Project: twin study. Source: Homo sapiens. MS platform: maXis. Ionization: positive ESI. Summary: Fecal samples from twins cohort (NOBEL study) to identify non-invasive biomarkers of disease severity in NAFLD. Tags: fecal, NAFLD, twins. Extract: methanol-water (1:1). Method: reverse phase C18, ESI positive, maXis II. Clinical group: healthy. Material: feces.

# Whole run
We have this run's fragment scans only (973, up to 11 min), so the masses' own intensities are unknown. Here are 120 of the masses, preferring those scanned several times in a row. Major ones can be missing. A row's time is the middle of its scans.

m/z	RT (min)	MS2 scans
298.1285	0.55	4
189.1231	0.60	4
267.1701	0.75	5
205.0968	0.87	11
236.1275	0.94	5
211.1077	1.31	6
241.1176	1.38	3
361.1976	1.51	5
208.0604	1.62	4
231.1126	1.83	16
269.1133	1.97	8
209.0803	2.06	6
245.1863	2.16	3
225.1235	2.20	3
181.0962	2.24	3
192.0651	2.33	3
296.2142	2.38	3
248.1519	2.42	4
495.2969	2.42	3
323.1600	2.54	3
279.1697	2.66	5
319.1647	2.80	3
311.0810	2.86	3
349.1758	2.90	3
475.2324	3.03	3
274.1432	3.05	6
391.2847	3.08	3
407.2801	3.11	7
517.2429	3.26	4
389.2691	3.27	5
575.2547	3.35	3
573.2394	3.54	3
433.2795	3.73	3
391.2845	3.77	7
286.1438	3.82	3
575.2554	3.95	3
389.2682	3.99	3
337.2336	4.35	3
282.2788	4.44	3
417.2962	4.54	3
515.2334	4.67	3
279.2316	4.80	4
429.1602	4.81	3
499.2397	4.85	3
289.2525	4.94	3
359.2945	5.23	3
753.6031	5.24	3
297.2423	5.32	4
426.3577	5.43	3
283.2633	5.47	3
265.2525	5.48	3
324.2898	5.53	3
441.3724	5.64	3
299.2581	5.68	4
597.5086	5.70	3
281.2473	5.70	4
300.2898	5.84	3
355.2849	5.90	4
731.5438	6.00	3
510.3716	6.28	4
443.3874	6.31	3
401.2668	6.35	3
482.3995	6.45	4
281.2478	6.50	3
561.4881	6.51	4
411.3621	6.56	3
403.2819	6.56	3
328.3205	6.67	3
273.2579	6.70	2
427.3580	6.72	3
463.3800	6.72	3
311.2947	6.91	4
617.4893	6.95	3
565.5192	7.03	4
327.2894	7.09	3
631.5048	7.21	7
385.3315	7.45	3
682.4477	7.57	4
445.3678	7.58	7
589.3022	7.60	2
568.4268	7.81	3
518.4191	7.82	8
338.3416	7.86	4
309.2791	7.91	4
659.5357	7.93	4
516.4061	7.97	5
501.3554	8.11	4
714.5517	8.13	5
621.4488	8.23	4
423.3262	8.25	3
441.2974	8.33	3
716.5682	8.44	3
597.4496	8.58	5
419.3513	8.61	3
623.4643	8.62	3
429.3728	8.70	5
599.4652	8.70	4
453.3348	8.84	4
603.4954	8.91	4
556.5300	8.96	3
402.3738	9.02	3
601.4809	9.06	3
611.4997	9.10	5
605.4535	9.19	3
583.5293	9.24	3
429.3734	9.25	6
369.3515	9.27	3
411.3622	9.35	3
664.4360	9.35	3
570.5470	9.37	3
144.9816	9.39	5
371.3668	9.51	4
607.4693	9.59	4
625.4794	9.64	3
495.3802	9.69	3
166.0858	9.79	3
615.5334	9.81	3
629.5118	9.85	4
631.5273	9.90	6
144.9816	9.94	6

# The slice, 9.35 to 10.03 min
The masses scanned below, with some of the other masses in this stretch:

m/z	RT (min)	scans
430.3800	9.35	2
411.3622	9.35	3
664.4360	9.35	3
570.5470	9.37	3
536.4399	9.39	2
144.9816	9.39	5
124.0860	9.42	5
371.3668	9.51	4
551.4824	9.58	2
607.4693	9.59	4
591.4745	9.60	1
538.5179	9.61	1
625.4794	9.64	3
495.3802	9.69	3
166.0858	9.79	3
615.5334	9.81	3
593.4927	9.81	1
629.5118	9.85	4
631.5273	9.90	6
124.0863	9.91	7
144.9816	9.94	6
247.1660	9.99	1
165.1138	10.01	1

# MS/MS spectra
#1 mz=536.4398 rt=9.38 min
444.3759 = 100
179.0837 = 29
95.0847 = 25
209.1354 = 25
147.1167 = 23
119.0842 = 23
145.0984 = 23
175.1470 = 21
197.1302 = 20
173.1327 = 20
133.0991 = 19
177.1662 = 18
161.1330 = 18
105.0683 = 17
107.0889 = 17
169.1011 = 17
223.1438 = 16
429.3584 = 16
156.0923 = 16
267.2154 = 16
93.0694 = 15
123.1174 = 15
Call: Low-mass fragments fit 147.1167 C11H15+, 95.0847 C7H11+, 93.0694 C7H9+. No formula scored well. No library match.

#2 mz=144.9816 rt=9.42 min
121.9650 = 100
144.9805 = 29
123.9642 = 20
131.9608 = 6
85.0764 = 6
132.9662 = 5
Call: Reads as inorganic or metal-containing ion.

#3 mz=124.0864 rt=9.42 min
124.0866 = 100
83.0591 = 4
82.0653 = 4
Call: Best ion formula, uncertain: C6H10N3+. A better scan would help confirm this.
Assigned peaks: 124.0866: precursor; 83.0591: C4H7N2+ (loss of C2H3N); 82.0653: C5H8N+ (loss of CH2N2)

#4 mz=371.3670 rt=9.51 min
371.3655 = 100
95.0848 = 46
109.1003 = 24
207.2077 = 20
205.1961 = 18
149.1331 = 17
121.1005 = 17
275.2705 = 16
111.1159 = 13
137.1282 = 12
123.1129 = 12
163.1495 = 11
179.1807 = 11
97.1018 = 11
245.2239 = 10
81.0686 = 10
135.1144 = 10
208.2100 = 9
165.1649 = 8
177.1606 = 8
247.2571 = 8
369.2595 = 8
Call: The ion is C27H47+.

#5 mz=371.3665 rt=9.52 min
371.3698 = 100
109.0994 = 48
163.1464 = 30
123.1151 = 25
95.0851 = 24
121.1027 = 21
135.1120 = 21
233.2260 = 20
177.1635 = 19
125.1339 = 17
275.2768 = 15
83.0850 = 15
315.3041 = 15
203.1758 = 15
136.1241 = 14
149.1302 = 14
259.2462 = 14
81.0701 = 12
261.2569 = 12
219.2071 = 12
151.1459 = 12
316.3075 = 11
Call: Low-mass fragments fit 135.1120 C5H15N2O2+, 95.0851 C7H11+, 83.0850 C6H11+. No formula scored well. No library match.

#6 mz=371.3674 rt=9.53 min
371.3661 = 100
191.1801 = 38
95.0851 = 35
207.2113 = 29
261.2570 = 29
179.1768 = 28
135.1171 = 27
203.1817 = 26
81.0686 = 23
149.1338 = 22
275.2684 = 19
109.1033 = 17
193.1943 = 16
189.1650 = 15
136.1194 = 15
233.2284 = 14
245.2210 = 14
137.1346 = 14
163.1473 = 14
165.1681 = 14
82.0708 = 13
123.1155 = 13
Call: Best ion formula, uncertain: C27H47+.

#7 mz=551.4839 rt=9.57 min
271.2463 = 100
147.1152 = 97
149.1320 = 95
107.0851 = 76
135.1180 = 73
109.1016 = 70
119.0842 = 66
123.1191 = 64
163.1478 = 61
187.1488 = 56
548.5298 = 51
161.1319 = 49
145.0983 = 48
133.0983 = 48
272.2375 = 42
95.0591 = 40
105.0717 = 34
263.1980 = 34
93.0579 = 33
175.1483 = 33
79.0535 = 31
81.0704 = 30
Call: Low-mass fragments fit 163.1478 C12H19+, 161.1319 C12H17+, 149.1320 C11H17+, 107.0851 C8H11+, 79.0535 C6H7+. No formula scored well. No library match.

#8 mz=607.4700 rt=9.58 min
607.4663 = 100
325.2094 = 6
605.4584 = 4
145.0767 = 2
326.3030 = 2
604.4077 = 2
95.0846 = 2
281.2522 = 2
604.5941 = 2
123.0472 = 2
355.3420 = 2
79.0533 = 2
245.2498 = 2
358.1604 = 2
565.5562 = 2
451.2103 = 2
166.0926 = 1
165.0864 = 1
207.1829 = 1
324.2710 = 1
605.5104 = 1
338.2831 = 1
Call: Low-mass fragments fit 95.0846 C7H11+, 79.0533 C6H7+. No formula scored well. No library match.

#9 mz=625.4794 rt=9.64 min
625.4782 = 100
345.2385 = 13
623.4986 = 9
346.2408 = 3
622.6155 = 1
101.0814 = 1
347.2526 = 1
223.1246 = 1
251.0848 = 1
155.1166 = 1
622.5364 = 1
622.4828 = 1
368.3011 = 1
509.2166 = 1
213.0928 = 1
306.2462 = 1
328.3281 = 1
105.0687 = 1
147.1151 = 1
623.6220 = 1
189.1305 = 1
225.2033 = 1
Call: Best ion formula, uncertain: C38H66NaO5+.
Assigned peaks: 625.4782: precursor; 345.2385: C20H34NaO3+; 105.0687: C8H9+

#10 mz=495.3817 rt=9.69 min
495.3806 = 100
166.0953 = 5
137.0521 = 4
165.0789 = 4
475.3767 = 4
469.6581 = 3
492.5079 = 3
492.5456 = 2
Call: Best ion formula, uncertain: C31H52NaO3+. Another ion of the same compound would help confirm this.

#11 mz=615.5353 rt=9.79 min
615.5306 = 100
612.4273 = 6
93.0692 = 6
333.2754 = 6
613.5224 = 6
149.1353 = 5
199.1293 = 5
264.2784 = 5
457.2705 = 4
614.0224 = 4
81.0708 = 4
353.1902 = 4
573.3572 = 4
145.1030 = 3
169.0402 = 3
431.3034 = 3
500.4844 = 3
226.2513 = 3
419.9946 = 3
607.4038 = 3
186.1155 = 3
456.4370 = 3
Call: Best ion formula, uncertain: C40H71O4+.

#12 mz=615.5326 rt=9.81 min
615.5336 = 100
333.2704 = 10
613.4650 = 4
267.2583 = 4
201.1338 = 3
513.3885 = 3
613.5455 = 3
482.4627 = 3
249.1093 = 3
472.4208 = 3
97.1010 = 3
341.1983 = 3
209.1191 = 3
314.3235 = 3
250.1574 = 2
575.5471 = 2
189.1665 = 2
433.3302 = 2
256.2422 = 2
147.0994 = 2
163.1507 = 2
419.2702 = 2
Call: Low-mass fragments fit 97.1010 C7H13+. No formula scored well. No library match.

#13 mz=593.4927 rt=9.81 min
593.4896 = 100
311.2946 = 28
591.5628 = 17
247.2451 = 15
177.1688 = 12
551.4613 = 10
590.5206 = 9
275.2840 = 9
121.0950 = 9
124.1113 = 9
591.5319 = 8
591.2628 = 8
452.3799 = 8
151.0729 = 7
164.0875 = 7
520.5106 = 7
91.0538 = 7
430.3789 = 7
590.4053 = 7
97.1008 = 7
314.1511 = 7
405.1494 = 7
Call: Low-mass fragments fit 124.1113 C8H14N+, 97.1008 C7H13+, 91.0538 C7H7+. Possible markers: 91.0538 (benzyl or tropylium). No formula scored well. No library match.

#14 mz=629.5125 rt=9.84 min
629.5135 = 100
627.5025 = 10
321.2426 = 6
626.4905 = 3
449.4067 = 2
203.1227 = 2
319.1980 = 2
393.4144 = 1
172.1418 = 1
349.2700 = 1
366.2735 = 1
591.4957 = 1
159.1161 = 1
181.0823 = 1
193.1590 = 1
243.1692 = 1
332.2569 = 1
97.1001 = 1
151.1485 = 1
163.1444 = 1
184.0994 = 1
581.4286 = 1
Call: Low-mass fragments fit 159.1161 C12H15+, 97.1001 C7H13+. No formula scored well. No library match.

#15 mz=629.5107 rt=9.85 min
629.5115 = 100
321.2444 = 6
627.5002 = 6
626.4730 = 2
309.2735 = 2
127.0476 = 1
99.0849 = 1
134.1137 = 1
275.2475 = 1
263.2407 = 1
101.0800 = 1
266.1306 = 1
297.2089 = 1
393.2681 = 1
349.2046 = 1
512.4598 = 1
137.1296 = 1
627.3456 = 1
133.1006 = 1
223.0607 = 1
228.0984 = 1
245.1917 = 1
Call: Low-mass fragments fit 133.1006 C10H13+. No formula scored well. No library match.

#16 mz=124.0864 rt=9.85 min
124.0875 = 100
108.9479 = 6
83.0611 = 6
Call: The ion is C6H10N3+. A better scan would help confirm this.

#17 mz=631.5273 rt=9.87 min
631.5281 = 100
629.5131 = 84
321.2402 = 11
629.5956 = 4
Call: Best ion formula, uncertain: C40H71O5+. A better scan would help confirm this.

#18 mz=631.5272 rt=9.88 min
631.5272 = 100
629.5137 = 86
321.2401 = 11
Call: Best ion formula, uncertain: C40H71O5+. A better scan would help confirm this.

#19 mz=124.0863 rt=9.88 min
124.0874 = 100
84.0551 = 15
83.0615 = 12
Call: Best ion formula, uncertain: C6H10N3+. A better scan would help confirm this.
Assigned peaks: 124.0874: precursor; 84.0551: C3H6N3+ (loss of C3H4)

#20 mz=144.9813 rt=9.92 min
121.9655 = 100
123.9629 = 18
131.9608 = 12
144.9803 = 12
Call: Reads as inorganic or metal-containing ion.

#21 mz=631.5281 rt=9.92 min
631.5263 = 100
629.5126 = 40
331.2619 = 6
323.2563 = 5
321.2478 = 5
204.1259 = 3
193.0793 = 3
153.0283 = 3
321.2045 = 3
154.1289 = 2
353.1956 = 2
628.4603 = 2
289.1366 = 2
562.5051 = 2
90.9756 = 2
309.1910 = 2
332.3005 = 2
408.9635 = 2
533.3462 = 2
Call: Best ion formula, uncertain: C40H71O5+. A better scan would help confirm this.

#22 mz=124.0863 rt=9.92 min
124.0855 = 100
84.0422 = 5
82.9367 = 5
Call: Best ion formula, uncertain: C6H10N3+. A better scan would help confirm this.

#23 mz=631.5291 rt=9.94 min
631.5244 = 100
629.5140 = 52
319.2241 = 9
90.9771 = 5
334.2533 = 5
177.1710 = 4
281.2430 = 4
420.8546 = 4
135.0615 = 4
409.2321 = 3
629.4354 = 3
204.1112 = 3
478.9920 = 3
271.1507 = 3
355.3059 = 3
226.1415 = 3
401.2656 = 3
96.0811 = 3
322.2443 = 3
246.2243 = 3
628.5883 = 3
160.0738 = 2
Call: Best ion formula, uncertain: C40H71O5+. A better scan would help confirm this.

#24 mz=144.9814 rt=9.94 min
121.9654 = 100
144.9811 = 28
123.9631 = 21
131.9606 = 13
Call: Reads as inorganic or metal-containing ion.

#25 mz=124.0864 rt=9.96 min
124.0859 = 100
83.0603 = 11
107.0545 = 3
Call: The ion is C6H10N3+. A better scan would help confirm this.
Assigned peaks: 124.0859: precursor; 83.0603: C4H7N2+ (loss of C2H3N)

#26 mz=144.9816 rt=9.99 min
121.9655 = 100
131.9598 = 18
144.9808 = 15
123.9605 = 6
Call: Reads as inorganic or metal-containing ion.

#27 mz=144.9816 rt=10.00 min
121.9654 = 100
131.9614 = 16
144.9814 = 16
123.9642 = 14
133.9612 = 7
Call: Reads as inorganic or metal-containing ion.

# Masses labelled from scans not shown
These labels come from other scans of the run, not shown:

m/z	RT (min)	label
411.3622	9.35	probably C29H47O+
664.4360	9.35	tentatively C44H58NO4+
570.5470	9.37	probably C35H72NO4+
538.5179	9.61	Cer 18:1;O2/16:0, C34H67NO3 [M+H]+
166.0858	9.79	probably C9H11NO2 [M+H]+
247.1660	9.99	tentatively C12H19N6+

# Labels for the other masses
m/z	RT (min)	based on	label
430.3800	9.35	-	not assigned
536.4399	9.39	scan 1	not assigned
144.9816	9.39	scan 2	probably an inorganic or metal-containing ion
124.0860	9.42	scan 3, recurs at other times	tentatively C6H10N3+ (perhaps background, or a peak's tail)
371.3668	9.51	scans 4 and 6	probably C27H47+
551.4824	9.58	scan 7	not assigned
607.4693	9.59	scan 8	not assigned
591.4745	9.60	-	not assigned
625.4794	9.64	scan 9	tentatively C38H66NaO5+
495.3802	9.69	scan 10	tentatively C31H52NaO3+
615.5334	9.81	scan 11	tentatively C40H71O4+
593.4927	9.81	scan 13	not assigned
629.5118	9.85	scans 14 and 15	not assigned
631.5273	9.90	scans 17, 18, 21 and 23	tentatively C40H71O5+
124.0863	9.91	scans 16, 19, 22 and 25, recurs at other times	probably C6H10N3+ (perhaps background, or a peak's tail)
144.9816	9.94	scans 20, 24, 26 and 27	probably an inorganic or metal-containing ion
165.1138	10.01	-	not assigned